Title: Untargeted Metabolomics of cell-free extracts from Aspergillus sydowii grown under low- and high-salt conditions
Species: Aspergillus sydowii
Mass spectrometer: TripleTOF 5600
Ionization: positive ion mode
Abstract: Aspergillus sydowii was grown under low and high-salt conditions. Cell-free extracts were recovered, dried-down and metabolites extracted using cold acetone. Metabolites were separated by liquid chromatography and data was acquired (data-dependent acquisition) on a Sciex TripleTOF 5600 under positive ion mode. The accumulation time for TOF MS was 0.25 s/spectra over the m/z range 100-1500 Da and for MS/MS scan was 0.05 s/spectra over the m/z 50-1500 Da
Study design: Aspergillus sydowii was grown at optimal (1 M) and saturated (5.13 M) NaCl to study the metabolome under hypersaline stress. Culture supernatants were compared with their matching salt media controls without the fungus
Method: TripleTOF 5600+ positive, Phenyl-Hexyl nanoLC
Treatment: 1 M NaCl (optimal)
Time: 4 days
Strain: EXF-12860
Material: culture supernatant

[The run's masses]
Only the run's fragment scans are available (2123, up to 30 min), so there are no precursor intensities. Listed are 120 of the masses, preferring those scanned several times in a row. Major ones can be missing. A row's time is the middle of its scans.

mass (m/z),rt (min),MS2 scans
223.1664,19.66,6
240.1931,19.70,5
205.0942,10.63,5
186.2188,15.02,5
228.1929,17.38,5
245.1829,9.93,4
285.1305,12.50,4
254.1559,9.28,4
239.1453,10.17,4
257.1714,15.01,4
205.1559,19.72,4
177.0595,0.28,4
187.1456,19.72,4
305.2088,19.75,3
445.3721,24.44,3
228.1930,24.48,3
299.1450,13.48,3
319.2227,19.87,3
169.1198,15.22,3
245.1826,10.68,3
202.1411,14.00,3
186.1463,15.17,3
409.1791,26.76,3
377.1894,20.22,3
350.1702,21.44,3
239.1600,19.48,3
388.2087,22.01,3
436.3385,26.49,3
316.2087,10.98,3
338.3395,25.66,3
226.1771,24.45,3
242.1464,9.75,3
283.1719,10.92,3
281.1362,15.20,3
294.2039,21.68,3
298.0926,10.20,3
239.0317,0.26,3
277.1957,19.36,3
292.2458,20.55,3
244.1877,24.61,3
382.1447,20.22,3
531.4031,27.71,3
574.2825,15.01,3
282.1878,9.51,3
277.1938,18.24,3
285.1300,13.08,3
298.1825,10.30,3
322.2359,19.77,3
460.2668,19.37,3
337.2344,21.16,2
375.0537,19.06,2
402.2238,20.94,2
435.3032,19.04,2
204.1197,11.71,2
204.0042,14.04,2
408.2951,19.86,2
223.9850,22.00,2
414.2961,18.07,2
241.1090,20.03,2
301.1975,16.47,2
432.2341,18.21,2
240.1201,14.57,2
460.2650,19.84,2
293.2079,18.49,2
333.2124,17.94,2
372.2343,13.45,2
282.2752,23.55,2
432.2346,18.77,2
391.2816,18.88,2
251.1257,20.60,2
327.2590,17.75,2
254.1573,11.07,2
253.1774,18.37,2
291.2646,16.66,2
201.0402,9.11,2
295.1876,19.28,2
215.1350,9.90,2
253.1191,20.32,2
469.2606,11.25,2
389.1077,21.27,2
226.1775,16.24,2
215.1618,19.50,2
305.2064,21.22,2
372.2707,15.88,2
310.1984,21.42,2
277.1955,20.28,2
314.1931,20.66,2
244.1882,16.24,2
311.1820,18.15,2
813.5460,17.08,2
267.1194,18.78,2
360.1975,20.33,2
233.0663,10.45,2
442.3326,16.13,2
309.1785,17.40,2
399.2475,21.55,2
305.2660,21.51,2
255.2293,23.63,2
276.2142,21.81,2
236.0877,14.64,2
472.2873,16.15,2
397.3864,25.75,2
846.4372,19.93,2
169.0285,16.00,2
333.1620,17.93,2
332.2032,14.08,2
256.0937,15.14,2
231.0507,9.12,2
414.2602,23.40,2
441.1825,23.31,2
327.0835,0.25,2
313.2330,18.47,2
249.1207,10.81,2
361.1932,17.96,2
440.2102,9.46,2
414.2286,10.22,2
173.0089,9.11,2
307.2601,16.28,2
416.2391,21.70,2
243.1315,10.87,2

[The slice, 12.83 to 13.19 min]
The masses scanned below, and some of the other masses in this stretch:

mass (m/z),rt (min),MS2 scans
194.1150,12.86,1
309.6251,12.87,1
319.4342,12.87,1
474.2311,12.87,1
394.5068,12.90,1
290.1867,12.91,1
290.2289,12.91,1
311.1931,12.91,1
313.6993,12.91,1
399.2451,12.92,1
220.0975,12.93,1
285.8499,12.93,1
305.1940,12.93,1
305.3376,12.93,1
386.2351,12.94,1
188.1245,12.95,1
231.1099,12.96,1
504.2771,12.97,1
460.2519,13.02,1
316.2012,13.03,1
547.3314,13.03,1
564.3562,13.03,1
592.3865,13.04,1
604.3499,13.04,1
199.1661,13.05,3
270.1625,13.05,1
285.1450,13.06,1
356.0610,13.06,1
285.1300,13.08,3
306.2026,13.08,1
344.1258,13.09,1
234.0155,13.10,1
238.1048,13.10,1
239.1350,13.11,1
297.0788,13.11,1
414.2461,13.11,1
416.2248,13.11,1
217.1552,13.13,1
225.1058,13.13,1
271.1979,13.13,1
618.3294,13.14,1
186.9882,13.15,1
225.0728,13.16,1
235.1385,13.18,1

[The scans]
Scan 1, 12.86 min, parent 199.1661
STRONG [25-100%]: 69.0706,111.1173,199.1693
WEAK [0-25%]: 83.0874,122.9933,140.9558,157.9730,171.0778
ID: The ion is C12H23O2+. Confidence 0.92.
Assigned peaks:
  69.0706 C5H9+
  83.0874 C6H11+
  111.1173 C8H15+ loss of C4H8O2
  199.1693 C12H23O2+ precursor

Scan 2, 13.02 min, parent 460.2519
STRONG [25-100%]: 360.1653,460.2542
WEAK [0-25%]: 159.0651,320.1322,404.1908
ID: Tentative formulas, best first: C26H38NO4S+ 0.31; C22H38NO9+ 0.15. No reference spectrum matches.

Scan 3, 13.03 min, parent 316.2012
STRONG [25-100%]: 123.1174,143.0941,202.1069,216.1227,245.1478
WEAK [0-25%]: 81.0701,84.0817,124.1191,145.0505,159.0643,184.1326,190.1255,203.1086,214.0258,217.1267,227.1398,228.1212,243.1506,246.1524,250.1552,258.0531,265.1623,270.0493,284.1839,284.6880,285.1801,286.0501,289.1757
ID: Small ions: 123.1174 C9H15+, 84.0817 C5H10N+. Formula: undetermined. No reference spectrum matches.

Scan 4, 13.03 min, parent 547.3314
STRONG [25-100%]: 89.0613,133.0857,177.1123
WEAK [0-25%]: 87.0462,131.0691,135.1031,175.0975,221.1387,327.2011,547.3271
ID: [M+H]+ of C24H50O13, probably dodecaethylene glycol, OCCOCCOCCOCCOCCOCCOCCOCCOCCOCCOCCOCCO. Confidence 0.82. Likely class: Organooxygen compounds.
Possible structures for C24H50O13 [M+H]+ (probability):
  dodecaethylene glycol, OCCOCCOCCOCCOCCOCCOCCOCCOCCOCCOCCOCCO (82%)
  none of these (18%)
Assigned peaks:
  89.0613 C4H9O2+ (piece *CCOCCO)
  133.0857 C6H13O3+ (piece *CCOCCOCCO)
  175.0975 C8H15O4+
  177.1123 C8H17O4+ (piece *CCOCCOCCOCCO)
  547.3271 C24H51O13+ precursor

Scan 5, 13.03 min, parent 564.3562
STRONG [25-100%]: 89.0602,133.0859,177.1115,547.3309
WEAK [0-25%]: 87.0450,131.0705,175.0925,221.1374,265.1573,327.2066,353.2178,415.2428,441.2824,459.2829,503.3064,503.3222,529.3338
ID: Appears at about the same time as scan 4, and the two masses fit one molecule, C24H50O13, as [M+H]+ there and [M+NH4]+ here. C24H50O13, [M+NH4]+: dodecaethylene glycol or an isomer (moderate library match). OCCOCCOCCOCCOCCOCCOCCOCCOCCOCCOCCOCCO. Compound class: Organooxygen compounds.
Assigned peaks:
  87.0450 C4H7O2+
  89.0602 C4H9O2+
  131.0705 C6H11O3+
  133.0859 C6H13O3+
  177.1115 C8H17O4+
  221.1374 C10H21O5+
  265.1573 C19H21O+
  503.3064 C22H47O12+ loss of C2H7NO
  547.3309 C24H51O13+ loss of NH3

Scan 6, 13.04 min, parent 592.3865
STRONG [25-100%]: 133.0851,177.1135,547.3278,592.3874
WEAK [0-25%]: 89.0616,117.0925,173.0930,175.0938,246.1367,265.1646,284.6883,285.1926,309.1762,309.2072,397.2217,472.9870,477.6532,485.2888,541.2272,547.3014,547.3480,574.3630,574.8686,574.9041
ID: Ion C26H58NO13+, likely [M+NH4]+ of C26H54O13; structure open. Confidence 0.80. Likely class: Organooxygen compounds.
Possible structures for C26H54O13 [M+NH4]+ (probability):
  CCOCCOCCOCCOCCOCCOCCOCCOCCOCCOCCOCCOCCO (45%)
  OCCOCCOCCOCCOCCOCCCCOCCOCCOCCOCCOCCOCCO (22%)
  none of these (33%)
Assigned peaks:
  89.0616 C4H9O2+
  133.0851 C6H13O3+
  177.1135 C8H17O4+
  265.1646 C12H25O6+
  309.2072 C18H29O4+
  547.3278 C24H51O13+ loss of C2H7N
  592.3874 C26H58NO13+ precursor

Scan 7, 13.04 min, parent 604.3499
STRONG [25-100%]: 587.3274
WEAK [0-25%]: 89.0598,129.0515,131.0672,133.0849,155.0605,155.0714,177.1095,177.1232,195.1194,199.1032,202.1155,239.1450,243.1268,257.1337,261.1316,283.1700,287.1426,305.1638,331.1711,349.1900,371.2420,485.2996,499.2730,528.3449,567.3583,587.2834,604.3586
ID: Ion C26H54NO14+, likely [M+NH4]+ of C26H50O14; structure open. Confidence 0.91.
Assigned peaks:
  89.0598 C4H9O2+
  133.0849 C6H13O3+
  155.0714 C8H11O3+
  239.1450 C17H19O+
  257.1337 C20H17+
  261.1316 C12H21O6+
  283.1700 C19H23O2+
  287.1426 C21H19O+
  331.1711 C23H23O2+
  485.2996 C22H45O11+
  499.2730 C22H43O12+
  587.3274 C26H51O14+ loss of NH3
  604.3586 C26H54NO14+ precursor

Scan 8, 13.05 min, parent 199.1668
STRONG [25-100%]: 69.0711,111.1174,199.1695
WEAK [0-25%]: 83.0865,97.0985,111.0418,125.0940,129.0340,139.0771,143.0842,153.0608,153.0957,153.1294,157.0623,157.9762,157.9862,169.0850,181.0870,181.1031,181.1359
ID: Best ion formula, uncertain: C12H23O2+. A better scan would help confirm this. Confidence 0.84.
Possible structures (probability):
  1-Octen-3-yl butyrate, C=CC(CCCCC)OC(=O)CCC as [M+H]+ (10%)
  CC(C)C(=O)OCC(C)(C)C(O)C(C)C as [M+H-H2O]+ (3%)
  none of these (87%)
Assigned peaks:
  69.0711 C5H9+
  83.0865 C6H11+
  111.1174 C8H15+ loss of C4H8O2
  153.1294 C10H17O+ loss of C2H6O
  199.1695 C12H23O2+ precursor

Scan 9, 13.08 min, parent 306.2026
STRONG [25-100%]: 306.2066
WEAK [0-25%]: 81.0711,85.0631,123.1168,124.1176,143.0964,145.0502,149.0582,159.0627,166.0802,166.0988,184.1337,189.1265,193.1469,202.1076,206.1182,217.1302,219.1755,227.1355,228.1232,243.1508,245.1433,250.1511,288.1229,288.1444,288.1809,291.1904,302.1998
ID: Small ions: 81.0711 C6H9+. Tentative formulas, best first: C13H28N3O5+ 0.11. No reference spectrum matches.

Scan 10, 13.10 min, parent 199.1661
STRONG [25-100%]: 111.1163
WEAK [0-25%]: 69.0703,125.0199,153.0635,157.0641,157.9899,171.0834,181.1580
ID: The ion is C12H23O2+. Confidence 0.92.
Assigned peaks:
  69.0703 C5H9+
  111.1163 C8H15+ loss of C4H8O2
  181.1580 C12H21O+ loss of H2O

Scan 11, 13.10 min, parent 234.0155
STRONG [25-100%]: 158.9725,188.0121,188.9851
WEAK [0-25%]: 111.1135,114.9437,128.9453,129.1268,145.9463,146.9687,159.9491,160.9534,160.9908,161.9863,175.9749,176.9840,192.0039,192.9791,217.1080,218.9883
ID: Reads as inorganic or metal-containing ion. Confidence 0.80.

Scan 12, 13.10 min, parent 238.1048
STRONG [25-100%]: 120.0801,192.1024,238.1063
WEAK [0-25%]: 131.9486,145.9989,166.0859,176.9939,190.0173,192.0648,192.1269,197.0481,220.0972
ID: Tentatively N-lactoyl-phenylalanine, CC(O)C(=O)NC(Cc1ccccc1)C(=O)O (C12H15NO4, [M+H]+). Confidence 0.59. Likely class: Carboxylic acids and derivatives.
Possible structures for C12H15NO4 [M+H]+ (probability):
  N-lactoyl-phenylalanine, CC(O)C(=O)NC(Cc1ccccc1)C(=O)O (59%)
  3-hydroxypropionyl phenylalanine, O=C(CCO)NC(Cc1ccccc1)C(=O)O (7%)
  none of these (34%)
Assigned peaks:
  120.0801 C8H10N+
  166.0859 C9H12NO2+ loss of C3H4O2
  192.0648 C10H10NO3+ loss of C2H6O
  192.1024 C11H14NO2+ loss of CH2O2
  220.0972 C12H14NO3+ loss of H2O
  238.1063 C12H16NO4+ precursor

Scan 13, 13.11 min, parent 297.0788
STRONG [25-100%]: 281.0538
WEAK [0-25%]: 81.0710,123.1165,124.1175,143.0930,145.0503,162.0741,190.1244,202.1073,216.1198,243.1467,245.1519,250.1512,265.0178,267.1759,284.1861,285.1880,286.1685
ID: Likely magnesium adduct ion: MgC12H17O7+. Confidence 0.52.

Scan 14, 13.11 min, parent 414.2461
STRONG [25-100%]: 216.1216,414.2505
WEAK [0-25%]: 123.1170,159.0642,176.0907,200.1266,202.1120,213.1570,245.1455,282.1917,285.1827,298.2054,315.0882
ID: Best ion formula, uncertain: C21H36NO7+. Confidence 0.64.
Assigned peaks:
  123.1170 C9H15+
  176.0907 C7H14NO4+
  200.1266 C10H18NO3+
  216.1216 C10H18NO4+
  414.2505 C21H36NO7+ precursor

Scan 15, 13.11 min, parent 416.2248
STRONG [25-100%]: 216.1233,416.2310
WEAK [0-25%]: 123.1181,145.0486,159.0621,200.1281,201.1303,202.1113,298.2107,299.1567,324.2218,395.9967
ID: Ion C20H34NO8+, likely [M+H]+ of C20H33NO8; structure open. A better scan would help confirm this. Confidence 0.90.
Possible structures for C20H33NO8 [M+H]+ (probability):
  COC(=O)CCC(=O)OCCN1C(C)(C)CC(OC(=O)CCC(=O)O)CC1(C)C (in silico) (14%)
  none of these (86%)
Assigned peaks:
  123.1181 C9H15+
  145.0486 C6H9O4+
  200.1281 C10H18NO3+
  216.1233 C10H18NO4+
  416.2310 C20H34NO8+ precursor

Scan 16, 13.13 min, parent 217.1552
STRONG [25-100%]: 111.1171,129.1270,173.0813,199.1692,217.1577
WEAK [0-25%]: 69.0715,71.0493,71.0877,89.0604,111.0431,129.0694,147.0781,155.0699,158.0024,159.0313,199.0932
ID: Small ions: 111.1171 C8H15+, 89.0604 C4H9O2+, 69.0715 C5H9+. Formula: undetermined. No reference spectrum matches.

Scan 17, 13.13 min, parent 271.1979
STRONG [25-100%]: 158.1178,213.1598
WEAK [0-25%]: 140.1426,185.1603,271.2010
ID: Ion C14H27N2O3+, likely [M+H]+ of C14H26N2O3; structure open. Confidence 0.84.
Assigned peaks:
  158.1178 C8H16NO2+
  213.1598 C11H21N2O2+ loss of C3H6O
  271.2010 C14H27N2O3+ precursor

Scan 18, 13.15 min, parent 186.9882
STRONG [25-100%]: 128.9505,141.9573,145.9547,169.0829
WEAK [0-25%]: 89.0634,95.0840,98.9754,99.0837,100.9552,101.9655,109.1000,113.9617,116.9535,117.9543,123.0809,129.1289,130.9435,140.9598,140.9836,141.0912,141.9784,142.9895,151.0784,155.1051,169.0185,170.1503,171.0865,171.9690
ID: Reads as inorganic or metal-containing ion. Confidence 0.80.

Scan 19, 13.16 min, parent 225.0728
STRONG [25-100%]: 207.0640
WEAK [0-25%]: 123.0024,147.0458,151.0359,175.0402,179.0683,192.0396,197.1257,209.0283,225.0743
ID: [M+H]+ of C11H12O5, probably Sinapic acid, COc1cc(C=CC(=O)O)cc(OC)c1O. Confidence 0.84. Likely class: Cinnamic acids and derivatives. A better scan would help confirm this.
Possible structures for C11H12O5 [M+H]+ (probability):
  Sinapic acid, COc1cc(C=CC(=O)O)cc(OC)c1O (84%)
  none of these (16%)
Assigned peaks:
  147.0458 C9H7O2+ coumaroyl acylium
  175.0402 C10H7O3+
  179.0683 C10H11O3+ loss of CH2O2
  207.0640 C11H11O4+ loss of H2O
  225.0743 C11H13O5+ precursor

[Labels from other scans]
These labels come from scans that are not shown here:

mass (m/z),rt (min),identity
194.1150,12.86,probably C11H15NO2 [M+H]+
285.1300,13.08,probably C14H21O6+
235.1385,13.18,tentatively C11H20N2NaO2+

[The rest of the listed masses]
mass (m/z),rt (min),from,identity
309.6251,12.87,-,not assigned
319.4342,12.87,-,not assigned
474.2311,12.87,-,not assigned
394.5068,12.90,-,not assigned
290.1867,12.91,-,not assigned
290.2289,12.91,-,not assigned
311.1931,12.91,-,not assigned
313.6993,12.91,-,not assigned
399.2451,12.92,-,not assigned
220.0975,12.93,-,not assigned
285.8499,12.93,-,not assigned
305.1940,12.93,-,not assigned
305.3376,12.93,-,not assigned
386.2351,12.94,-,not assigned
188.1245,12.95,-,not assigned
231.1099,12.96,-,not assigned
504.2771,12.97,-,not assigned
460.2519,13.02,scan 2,not assigned
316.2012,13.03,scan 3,not assigned
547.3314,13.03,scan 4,"likely dodecaethylene glycol, C24H50O13 [M+H]+, usually a lab contaminant"
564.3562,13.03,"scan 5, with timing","probably [M+NH4]+ of the molecule that gives 547.3314 (likely dodecaethylene glycol), usually a lab contaminant"
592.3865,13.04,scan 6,probably C26H54O13 [M+NH4]+
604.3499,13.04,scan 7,probably C26H50O14 [M+NH4]+
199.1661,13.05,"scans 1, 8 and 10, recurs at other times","C12H23O2+ (perhaps background, or a peak's tail)"
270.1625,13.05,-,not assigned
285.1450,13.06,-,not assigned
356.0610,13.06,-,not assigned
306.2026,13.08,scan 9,not assigned
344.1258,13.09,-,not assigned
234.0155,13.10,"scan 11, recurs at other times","probably an inorganic or metal-containing ion (perhaps background, or a peak's tail)"
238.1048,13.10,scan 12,"tentatively N-lactoyl-phenylalanine, C12H15NO4 [M+H]+"
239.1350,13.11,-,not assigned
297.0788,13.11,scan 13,probably a magnesium adduct ion
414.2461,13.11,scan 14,tentatively C21H36NO7+
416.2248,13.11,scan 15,probably C20H33NO8 [M+H]+
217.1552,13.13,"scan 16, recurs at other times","not assigned (perhaps background, or a peak's tail)"
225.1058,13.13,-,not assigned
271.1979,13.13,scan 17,probably C14H26N2O3 [M+H]+
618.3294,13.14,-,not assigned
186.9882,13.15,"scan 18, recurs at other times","probably an inorganic or metal-containing ion (perhaps background, or a peak's tail)"
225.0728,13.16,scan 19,"likely Sinapic acid, C11H12O5 [M+H]+"

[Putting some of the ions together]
- At 13.03 min, 2 masses probably come from one molecule, likely dodecaethylene glycol (C24H50O13), usually a lab contaminant: 547.3314 [M+H]+ and 564.3562 [M+NH4]+.